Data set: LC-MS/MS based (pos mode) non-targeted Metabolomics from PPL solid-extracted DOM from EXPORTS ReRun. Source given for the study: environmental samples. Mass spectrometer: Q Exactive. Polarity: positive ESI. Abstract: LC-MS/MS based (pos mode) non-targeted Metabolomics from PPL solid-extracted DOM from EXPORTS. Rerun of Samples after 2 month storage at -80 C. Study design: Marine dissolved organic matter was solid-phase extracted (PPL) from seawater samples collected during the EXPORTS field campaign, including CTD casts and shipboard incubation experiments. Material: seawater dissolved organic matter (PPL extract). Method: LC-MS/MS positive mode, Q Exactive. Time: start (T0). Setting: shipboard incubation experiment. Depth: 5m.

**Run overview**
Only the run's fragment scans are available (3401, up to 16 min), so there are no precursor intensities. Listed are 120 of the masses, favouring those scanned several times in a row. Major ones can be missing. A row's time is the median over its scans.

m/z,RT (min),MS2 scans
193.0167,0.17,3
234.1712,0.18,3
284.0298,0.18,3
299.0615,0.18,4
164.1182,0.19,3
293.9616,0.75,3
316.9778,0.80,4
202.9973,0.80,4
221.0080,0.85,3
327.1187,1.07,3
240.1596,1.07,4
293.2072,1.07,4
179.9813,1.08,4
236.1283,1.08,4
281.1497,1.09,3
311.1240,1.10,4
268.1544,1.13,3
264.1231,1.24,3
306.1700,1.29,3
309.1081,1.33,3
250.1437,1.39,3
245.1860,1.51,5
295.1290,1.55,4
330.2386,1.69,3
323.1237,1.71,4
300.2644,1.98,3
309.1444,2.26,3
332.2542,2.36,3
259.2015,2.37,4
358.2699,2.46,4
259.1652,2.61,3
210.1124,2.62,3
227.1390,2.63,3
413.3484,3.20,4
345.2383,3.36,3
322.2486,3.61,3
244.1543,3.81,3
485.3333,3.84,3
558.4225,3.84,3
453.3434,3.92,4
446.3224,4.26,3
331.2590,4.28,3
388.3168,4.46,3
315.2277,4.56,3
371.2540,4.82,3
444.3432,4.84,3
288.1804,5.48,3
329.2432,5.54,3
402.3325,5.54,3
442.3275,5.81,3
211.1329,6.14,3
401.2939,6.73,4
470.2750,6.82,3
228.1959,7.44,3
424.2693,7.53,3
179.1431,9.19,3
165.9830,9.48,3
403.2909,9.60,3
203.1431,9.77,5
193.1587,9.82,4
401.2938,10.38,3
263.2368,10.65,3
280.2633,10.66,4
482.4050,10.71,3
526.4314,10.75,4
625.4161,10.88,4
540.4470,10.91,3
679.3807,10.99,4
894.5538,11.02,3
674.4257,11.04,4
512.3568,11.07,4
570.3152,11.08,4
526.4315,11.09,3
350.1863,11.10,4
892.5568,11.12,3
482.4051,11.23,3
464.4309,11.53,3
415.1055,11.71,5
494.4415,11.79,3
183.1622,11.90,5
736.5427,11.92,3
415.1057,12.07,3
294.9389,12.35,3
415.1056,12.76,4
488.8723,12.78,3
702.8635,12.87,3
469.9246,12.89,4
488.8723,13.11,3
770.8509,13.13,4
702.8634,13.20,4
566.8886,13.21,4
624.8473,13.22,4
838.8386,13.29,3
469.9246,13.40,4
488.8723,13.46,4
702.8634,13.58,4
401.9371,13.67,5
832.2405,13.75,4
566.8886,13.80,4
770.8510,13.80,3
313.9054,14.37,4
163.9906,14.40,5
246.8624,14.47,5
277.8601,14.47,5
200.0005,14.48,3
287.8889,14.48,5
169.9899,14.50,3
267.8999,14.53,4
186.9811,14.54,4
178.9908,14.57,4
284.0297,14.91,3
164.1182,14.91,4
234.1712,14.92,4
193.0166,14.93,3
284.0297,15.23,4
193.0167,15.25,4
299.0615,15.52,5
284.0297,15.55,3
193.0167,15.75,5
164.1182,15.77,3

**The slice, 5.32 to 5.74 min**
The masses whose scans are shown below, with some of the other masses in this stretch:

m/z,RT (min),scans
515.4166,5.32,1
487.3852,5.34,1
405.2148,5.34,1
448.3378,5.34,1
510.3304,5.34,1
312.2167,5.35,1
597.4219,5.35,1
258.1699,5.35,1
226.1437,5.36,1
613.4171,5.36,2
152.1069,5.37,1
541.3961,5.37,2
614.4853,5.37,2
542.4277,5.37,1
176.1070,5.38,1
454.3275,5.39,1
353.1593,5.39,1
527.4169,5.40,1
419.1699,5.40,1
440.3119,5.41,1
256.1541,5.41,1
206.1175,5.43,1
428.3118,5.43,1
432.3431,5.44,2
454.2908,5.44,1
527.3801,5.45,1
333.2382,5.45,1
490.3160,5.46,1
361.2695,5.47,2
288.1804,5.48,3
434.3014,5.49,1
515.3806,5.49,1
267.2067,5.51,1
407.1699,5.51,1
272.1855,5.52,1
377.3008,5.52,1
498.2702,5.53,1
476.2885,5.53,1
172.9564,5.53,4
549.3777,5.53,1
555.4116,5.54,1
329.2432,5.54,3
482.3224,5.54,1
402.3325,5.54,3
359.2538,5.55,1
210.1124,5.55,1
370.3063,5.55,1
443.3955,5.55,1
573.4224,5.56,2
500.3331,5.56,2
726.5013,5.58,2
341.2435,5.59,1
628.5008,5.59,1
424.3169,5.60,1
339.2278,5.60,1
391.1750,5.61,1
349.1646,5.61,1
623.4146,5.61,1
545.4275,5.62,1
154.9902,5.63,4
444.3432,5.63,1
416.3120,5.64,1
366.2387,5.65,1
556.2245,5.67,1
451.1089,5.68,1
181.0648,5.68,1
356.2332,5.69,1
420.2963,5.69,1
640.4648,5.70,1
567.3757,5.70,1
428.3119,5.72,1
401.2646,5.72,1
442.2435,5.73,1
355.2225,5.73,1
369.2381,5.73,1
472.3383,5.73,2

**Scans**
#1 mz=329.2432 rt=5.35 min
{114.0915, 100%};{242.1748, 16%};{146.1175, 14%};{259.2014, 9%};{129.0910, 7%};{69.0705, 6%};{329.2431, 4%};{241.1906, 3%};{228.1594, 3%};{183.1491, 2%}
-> C17H33N2O4+; most likely C17H32N2O4 as [M+H]+. No structure assigned. Estimated probability 0.98. Class: Fatty Acyls.
Fragment ions: 329.2431 C17H33N2O4+ (precursor); 259.2014 C13H27N2O3+ (C4H6O lost); 242.1748 C13H24NO3+ (C4H9NO lost); 146.1175 C7H16NO2+; 129.0910 C7H13O2+; 114.0915 C6H12NO+; 69.0705 C5H9+

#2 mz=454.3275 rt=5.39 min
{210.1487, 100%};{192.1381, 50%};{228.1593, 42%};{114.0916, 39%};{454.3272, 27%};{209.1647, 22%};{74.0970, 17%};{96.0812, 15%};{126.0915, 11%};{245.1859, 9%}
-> C24H44N3O5+; most likely C24H43N3O5 as [M+H]+. No structure assigned. Estimated probability 0.79.
Fragment ions: 454.3272 C24H44N3O5+ (precursor); 245.1859 C12H25N2O3+; 228.1593 C12H22NO3+; 210.1487 C12H20NO2+; 209.1647 C12H21N2O+; 192.1381 C12H18NO+; 126.0915 C7H12NO+; 114.0916 C6H12NO+; 96.0812 C6H10N+; 74.0970 C4H12N+
Ranked candidates for C24H43N3O5 [M+H]+: O=C1CCCCCNC(=O)CCCCCOC(=O)CCCCCNC(=O)CCCCCN1 (in silico), p=0.10; other, p=0.90

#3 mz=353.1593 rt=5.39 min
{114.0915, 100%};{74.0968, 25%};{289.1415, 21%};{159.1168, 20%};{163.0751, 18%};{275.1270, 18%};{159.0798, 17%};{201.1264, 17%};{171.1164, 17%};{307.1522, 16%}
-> Composition C18H25O7+; not identified further. A better scan would help confirm this.

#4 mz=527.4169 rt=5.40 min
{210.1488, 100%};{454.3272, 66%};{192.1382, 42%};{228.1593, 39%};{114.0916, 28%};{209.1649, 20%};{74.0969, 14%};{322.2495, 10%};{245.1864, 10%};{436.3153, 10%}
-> Low-mass fragments fit 114.0916 C6H12NO+, 74.0969 C4H12N+.

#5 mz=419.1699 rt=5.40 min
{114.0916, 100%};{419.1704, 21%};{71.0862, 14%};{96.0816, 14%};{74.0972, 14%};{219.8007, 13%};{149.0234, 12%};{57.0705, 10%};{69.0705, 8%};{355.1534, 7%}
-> Best ion formula, uncertain: C22H27O8+. Another ion of the same compound would help confirm this. Some main peaks are unassigned, so the spectrum may be mixed.

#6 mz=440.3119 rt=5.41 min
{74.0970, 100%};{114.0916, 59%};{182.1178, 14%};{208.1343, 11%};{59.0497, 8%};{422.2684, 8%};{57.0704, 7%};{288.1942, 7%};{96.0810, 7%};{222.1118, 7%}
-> Best ion formula, uncertain: C23H42N3O5+. Estimated probability 0.75.
Fragment ions: 208.1343 C12H18NO2+; 182.1178 C10H16NO2+; 114.0916 C6H12NO+; 96.0810 C6H10N+; 74.0970 C4H12N+; 59.0497 C3H7O+; 57.0704 C4H9+

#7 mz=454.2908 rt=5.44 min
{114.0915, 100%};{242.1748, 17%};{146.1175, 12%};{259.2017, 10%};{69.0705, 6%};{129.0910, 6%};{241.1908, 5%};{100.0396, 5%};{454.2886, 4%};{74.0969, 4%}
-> C23H40N3O6+; most likely C23H39N3O6 as [M+H]+. No structure assigned. Estimated probability 0.73.
Fragment ions: 454.2886 C23H40N3O6+ (precursor); 259.2017 C13H27N2O3+; 242.1748 C13H24NO3+; 241.1908 C13H25N2O2+; 146.1175 C7H16NO2+; 129.0910 C7H13O2+; 114.0915 C6H12NO+; 100.0396 C4H6NO2+; 74.0969 C4H12N+; 69.0705 C5H9+
Ranked candidates for C23H39N3O6 [M+H]+: COC(=O)CCCCCNC(=O)CCCCCNC(=O)CCCCCN1C(=O)CCC1=O (in silico), p=0.11; other, p=0.89

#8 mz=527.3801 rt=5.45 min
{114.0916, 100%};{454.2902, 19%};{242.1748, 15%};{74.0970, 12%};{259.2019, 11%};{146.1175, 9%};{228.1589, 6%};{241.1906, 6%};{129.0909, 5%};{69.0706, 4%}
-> C27H51N4O6+; most likely C27H50N4O6 as [M+H]+. No structure assigned. Estimated probability 0.87. Class: Fatty Acyls.
Fragment ions: 259.2019 C13H27N2O3+; 242.1748 C13H24NO3+; 146.1175 C7H16NO2+; 129.0909 C7H13O2+; 114.0916 C6H12NO+; 74.0970 C4H12N+

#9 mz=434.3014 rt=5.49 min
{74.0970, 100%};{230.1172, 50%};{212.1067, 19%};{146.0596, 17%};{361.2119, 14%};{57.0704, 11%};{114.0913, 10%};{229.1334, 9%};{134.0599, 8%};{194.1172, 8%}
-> Best ion formula, uncertain: C24H40N3O4+. Another ion of the same compound would help confirm this. Estimated probability 0.72.
Fragment ions: 361.2119 C20H29N2O4+ (C4H11N lost); 229.1334 C14H17N2O+; 212.1067 C14H14NO+; 194.1172 C11H16NO2+; 146.0596 C9H8NO+; 134.0599 C8H8NO+; 114.0913 C6H12NO+; 74.0970 C4H12N+; 57.0704 C4H9+

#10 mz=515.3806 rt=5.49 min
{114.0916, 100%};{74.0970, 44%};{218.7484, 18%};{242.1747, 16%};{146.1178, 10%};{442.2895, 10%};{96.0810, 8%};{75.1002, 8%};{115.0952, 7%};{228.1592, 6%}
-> Low-mass fragments fit 146.1178 C7H16NO2+, 114.0916 C6H12NO+, 96.0810 C6H10N+, 74.0970 C4H12N+.

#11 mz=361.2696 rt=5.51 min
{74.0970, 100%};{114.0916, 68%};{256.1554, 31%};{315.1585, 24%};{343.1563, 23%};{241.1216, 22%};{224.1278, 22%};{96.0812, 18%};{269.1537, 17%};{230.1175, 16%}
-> Low-mass fragments fit 114.0916 C6H12NO+, 96.0812 C6H10N+, 74.0970 C4H12N+. Tentative formulas, best first: C18H37N2O5+ 0.33.

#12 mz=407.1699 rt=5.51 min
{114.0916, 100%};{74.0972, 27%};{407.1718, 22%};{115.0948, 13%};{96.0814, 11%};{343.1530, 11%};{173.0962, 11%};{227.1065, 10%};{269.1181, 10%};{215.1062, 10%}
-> Best ion formula, uncertain: C21H27O8+. A better scan would help confirm this. Some main peaks are unassigned, so the spectrum may be mixed.

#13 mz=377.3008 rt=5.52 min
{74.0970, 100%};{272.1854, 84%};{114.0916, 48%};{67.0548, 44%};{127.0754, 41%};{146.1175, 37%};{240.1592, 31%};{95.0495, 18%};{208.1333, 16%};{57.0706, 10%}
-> Low-mass fragments fit 146.1175 C7H16NO2+, 127.0754 C7H11O2+, 114.0916 C6H12NO+, 95.0495 C6H7O+, 74.0970 C4H12N+, 67.0548 C5H7+, 57.0706 C4H9+.

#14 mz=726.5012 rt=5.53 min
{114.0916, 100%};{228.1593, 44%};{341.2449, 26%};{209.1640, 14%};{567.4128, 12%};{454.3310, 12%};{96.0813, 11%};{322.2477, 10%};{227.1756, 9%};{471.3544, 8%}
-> Low-mass fragments fit 114.0916 C6H12NO+, 96.0813 C6H10N+.

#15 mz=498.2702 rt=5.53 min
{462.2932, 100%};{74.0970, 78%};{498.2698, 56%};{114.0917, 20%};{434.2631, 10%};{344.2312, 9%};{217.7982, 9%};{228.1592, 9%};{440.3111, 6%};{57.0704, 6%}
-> Best ion formula, uncertain: C25H40NO9+. Another ion of the same compound would help confirm this.

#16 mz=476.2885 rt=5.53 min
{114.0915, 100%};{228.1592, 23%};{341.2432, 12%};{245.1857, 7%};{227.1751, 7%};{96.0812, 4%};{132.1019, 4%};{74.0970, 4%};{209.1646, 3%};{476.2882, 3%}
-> Best ion formula, uncertain: C23H43ClN3O5+. Estimated probability 0.69.
Fragment ions: 476.2882 C23H43ClN3O5+ (precursor); 245.1857 C12H25N2O3+; 228.1592 C12H22NO3+; 227.1751 C12H23N2O2+; 132.1019 C6H14NO2+; 114.0915 C6H12NO+; 96.0812 C6H10N+
Ranked candidates for C23H42ClN3O5 [M+H]+: O=C(O)CCCCCNC(=O)CCCCCNC(=O)CCCCCNC(=O)CCCCCl (in silico), p=0.15; other, p=0.85

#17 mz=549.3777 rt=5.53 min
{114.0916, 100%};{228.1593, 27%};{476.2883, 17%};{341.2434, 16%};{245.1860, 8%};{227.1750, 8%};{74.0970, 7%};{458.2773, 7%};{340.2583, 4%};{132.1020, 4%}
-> Low-mass fragments fit 114.0916 C6H12NO+, 74.0970 C4H12N+.

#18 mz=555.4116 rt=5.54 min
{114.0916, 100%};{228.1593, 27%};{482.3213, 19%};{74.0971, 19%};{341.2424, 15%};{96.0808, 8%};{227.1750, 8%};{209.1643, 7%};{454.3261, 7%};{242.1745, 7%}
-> C29H55N4O6+; most likely C29H54N4O6 as [M+H]+. No structure assigned. Estimated probability 0.89.
Fragment ions: 228.1593 C12H22NO3+; 114.0916 C6H12NO+; 96.0808 C6H10N+; 74.0971 C4H12N+
Ranked candidates for C29H54N4O6 [M+H]+: CCCCC(=O)NCCCCCC(=O)NCCCCCC(=O)NCCCCCC(=O)NCCCCCC(=O)O (in silico), p=0.16; other, p=0.84

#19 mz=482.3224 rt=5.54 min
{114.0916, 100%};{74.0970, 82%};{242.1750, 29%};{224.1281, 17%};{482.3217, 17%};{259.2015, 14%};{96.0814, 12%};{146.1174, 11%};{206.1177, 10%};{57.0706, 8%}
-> C25H44N3O6+; most likely C25H43N3O6 as [M+H]+. No structure assigned. Estimated probability 0.86.
Fragment ions: 482.3217 C25H44N3O6+ (precursor); 259.2015 C13H27N2O3+; 242.1750 C13H24NO3+; 224.1281 C12H18NO3+; 206.1177 C12H16NO2+; 146.1174 C7H16NO2+; 114.0916 C6H12NO+; 96.0814 C6H10N+; 74.0970 C4H12N+; 57.0706 C4H9+

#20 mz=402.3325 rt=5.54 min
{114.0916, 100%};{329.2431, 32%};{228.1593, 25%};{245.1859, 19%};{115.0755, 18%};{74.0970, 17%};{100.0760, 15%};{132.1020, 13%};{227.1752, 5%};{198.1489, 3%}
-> Best ion formula, uncertain: C21H44N3O4+. Estimated probability 0.60.
Fragment ions: 245.1859 C12H25N2O3+; 228.1593 C12H22NO3+; 227.1752 C12H23N2O2+; 132.1020 C6H14NO2+; 115.0755 C6H11O2+; 114.0916 C6H12NO+; 100.0760 C5H10NO+; 74.0970 C4H12N+

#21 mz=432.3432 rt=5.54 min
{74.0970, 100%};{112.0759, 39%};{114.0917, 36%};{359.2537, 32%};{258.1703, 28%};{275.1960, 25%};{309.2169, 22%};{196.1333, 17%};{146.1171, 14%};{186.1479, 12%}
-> Low-mass fragments fit 114.0917 C6H12NO+, 112.0759 C6H10NO+, 74.0970 C4H12N+. Tentative formulas, best first: C22H46N3O5+ 0.20.

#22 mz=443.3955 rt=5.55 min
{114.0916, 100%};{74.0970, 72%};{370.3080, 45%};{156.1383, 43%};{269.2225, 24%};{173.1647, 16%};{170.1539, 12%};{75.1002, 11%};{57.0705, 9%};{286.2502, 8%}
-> Low-mass fragments fit 156.1383 C9H18NO+, 114.0916 C6H12NO+, 74.0970 C4H12N+, 57.0705 C4H9+. Tentative formulas, best first: C24H51N4O3+ 0.18.

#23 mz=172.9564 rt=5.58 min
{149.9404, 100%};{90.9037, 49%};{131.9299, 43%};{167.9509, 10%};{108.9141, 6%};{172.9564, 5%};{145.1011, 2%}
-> Likely inorganic or metal-containing ion. Estimated probability 0.80.

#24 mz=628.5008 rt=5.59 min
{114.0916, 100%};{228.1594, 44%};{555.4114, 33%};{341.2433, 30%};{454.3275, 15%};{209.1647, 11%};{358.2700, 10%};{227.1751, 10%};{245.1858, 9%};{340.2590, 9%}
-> Low-mass fragments fit 114.0916 C6H12NO+.

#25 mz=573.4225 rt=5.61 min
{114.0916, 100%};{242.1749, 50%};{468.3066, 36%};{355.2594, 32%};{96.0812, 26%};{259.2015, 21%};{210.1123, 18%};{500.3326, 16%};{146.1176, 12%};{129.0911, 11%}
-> C29H57N4O7+; most likely C29H53N3O7 as [M+NH4]+. No structure assigned. Estimated probability 0.87.
Fragment ions: 355.2594 C19H35N2O4+; 259.2015 C13H27N2O3+; 242.1749 C13H24NO3+; 210.1123 C11H16NO3+; 146.1176 C7H16NO2+; 129.0911 C7H13O2+; 114.0916 C6H12NO+; 96.0812 C6H10N+
Ranked candidates for C29H53N3O7 [M+NH4]+: COC(=O)CCCCCNC(=O)CCCCCNC(=O)CCCCCNC(=O)CCCCC(=O)OC(C)(C)C (in silico), p=0.14; other, p=0.86

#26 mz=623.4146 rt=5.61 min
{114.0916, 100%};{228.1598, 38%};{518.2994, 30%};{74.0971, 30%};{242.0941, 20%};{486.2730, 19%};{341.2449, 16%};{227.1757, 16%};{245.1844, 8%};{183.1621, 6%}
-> Low-mass fragments fit 114.0916 C6H12NO+, 74.0971 C4H12N+.

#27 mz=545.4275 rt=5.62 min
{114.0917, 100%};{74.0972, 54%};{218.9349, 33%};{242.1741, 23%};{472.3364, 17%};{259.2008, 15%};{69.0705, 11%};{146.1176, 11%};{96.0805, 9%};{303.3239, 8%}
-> Low-mass fragments fit 146.1176 C7H16NO2+, 114.0917 C6H12NO+, 96.0805 C6H10N+, 74.0972 C4H12N+, 69.0705 C5H9+.

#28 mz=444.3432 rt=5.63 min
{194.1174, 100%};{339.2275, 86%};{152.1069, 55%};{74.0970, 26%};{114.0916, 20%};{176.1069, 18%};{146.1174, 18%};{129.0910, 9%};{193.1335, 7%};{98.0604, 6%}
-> Low-mass fragments fit 152.1069 C9H14NO+, 129.0910 C7H13O2+, 114.0916 C6H12NO+, 98.0604 C5H8NO+, 74.0970 C4H12N+.

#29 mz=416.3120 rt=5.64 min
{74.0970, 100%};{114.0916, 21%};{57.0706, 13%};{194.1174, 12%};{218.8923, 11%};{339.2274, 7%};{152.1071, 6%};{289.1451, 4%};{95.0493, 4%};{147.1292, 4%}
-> Best ion formula, uncertain: C21H42N3O5+. Another ion of the same compound would help confirm this. Estimated probability 0.59.
Fragment ions: 194.1174 C11H16NO2+; 152.1071 C9H14NO+; 114.0916 C6H12NO+; 74.0970 C4H12N+; 57.0706 C4H9+

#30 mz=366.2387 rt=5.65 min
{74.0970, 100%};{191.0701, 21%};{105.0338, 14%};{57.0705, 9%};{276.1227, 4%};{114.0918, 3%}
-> Best ion formula, uncertain: C19H32N3O4+. Another ion of the same compound would help confirm this. Estimated probability 0.62.
Fragment ions: 191.0701 C11H11O3+; 105.0338 C7H5O+; 74.0970 C4H12N+; 57.0705 C4H9+

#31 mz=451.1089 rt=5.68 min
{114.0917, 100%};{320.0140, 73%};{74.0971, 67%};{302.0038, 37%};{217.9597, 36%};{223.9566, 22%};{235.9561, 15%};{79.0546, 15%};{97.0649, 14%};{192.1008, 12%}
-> Low-mass fragments fit 114.0917 C6H12NO+, 97.0649 C6H9O+, 79.0546 C6H7+, 74.0971 C4H12N+.

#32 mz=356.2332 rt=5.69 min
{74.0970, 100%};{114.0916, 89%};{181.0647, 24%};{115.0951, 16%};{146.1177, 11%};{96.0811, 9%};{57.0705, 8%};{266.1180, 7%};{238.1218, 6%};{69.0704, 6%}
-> Tentative formulas, best first: C21H30N3O2+ 0.72. The first would be C21H29N3O2 as [M+H]+. If C21H30N3O2+: fragments: 181.0647 C13H9O+, 146.1177 C7H16NO2+, 114.0916 C6H12NO+, 96.0811 C6H10N+, 74.0970 C4H12N+, 69.0704 C5H9+, 57.0705 C4H9+.

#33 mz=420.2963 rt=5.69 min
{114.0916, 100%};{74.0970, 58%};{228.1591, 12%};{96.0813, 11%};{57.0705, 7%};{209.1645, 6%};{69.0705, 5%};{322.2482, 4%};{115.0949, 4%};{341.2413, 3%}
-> Low-mass fragments fit 114.0916 C6H12NO+, 96.0813 C6H10N+, 74.0970 C4H12N+, 57.0705 C4H9+. Tentative formulas, best first: C21H42NO7+ 0.33.

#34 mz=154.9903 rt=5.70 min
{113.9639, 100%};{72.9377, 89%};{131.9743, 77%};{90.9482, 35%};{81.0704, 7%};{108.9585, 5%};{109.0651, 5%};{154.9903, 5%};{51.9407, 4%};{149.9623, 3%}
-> Likely inorganic or metal-containing ion. Estimated probability 0.80.

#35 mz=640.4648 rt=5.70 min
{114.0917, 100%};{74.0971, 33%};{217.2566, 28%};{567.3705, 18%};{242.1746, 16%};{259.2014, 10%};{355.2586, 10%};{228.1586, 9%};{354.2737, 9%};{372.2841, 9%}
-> Low-mass fragments fit 114.0917 C6H12NO+, 74.0971 C4H12N+.

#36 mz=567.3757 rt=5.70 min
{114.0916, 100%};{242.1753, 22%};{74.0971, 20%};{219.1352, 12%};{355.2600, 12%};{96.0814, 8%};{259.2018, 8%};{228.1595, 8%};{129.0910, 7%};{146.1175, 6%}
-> Best ion formula, uncertain: C29H51N4O7+. Estimated probability 0.55.
Fragment ions: 355.2600 C19H35N2O4+; 259.2018 C13H27N2O3+; 242.1753 C13H24NO3+; 228.1595 C12H22NO3+; 219.1352 C9H19N2O4+; 146.1175 C7H16NO2+; 129.0910 C7H13O2+; 114.0916 C6H12NO+; 96.0814 C6H10N+; 74.0971 C4H12N+

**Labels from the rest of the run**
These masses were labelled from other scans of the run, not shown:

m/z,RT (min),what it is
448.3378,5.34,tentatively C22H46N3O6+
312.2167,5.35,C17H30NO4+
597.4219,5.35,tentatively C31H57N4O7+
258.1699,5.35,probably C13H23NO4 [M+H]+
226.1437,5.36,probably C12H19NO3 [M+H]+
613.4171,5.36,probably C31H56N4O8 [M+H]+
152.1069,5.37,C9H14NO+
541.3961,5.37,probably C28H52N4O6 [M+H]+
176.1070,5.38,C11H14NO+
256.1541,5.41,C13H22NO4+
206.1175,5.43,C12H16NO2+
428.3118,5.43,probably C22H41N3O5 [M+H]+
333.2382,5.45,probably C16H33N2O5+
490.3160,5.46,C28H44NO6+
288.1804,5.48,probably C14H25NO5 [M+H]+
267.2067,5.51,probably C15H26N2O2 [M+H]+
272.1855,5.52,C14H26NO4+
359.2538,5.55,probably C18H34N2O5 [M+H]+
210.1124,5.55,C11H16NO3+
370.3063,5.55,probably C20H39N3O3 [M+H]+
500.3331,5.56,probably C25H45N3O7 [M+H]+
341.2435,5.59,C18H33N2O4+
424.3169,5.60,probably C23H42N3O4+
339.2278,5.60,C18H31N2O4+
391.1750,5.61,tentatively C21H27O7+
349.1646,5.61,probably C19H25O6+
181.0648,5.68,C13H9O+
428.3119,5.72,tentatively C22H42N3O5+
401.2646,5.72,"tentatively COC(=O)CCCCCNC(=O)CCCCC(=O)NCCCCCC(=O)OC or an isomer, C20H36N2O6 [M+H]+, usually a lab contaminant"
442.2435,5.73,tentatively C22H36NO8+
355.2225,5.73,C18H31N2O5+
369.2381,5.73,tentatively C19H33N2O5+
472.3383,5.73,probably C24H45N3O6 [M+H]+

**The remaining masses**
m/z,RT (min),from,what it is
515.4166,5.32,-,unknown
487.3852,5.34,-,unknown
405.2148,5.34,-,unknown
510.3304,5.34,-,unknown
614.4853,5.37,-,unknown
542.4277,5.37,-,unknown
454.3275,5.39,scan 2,probably C24H43N3O5 [M+H]+
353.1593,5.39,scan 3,probably C18H25O7+
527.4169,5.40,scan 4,unknown
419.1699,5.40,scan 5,tentatively C22H27O8+ (the spectrum may be mixed)
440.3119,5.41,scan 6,tentatively C23H42N3O5+
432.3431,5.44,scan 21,unknown
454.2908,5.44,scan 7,probably C23H39N3O6 [M+H]+
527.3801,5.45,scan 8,probably C27H50N4O6 [M+H]+
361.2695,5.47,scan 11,unknown
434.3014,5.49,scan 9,tentatively C24H40N3O4+
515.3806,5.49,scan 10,unknown
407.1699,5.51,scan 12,tentatively C21H27O8+ (the spectrum may be mixed)
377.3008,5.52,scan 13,unknown
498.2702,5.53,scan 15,tentatively C25H40NO9+
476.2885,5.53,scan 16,tentatively C23H43ClN3O5+
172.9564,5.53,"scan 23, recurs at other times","probably an inorganic or metal-containing ion (perhaps background, or a peak's tail)"
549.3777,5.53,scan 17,unknown
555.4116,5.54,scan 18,probably C29H54N4O6 [M+H]+
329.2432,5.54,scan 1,probably C17H32N2O4 [M+H]+
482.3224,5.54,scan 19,probably C25H43N3O6 [M+H]+
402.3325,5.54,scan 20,tentatively C21H44N3O4+
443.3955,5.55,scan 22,unknown
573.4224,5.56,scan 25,probably C29H53N3O7 [M+NH4]+
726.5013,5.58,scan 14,unknown
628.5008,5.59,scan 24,unknown
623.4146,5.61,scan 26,unknown
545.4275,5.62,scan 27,unknown
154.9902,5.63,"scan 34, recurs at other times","probably an inorganic or metal-containing ion (perhaps background, or a peak's tail)"
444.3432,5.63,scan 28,unknown
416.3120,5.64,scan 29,tentatively C21H42N3O5+
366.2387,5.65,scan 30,tentatively C19H32N3O4+
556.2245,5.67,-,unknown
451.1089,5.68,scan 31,unknown
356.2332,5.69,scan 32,unknown
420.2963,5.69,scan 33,unknown
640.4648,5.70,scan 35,unknown
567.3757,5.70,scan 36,tentatively C29H51N4O7+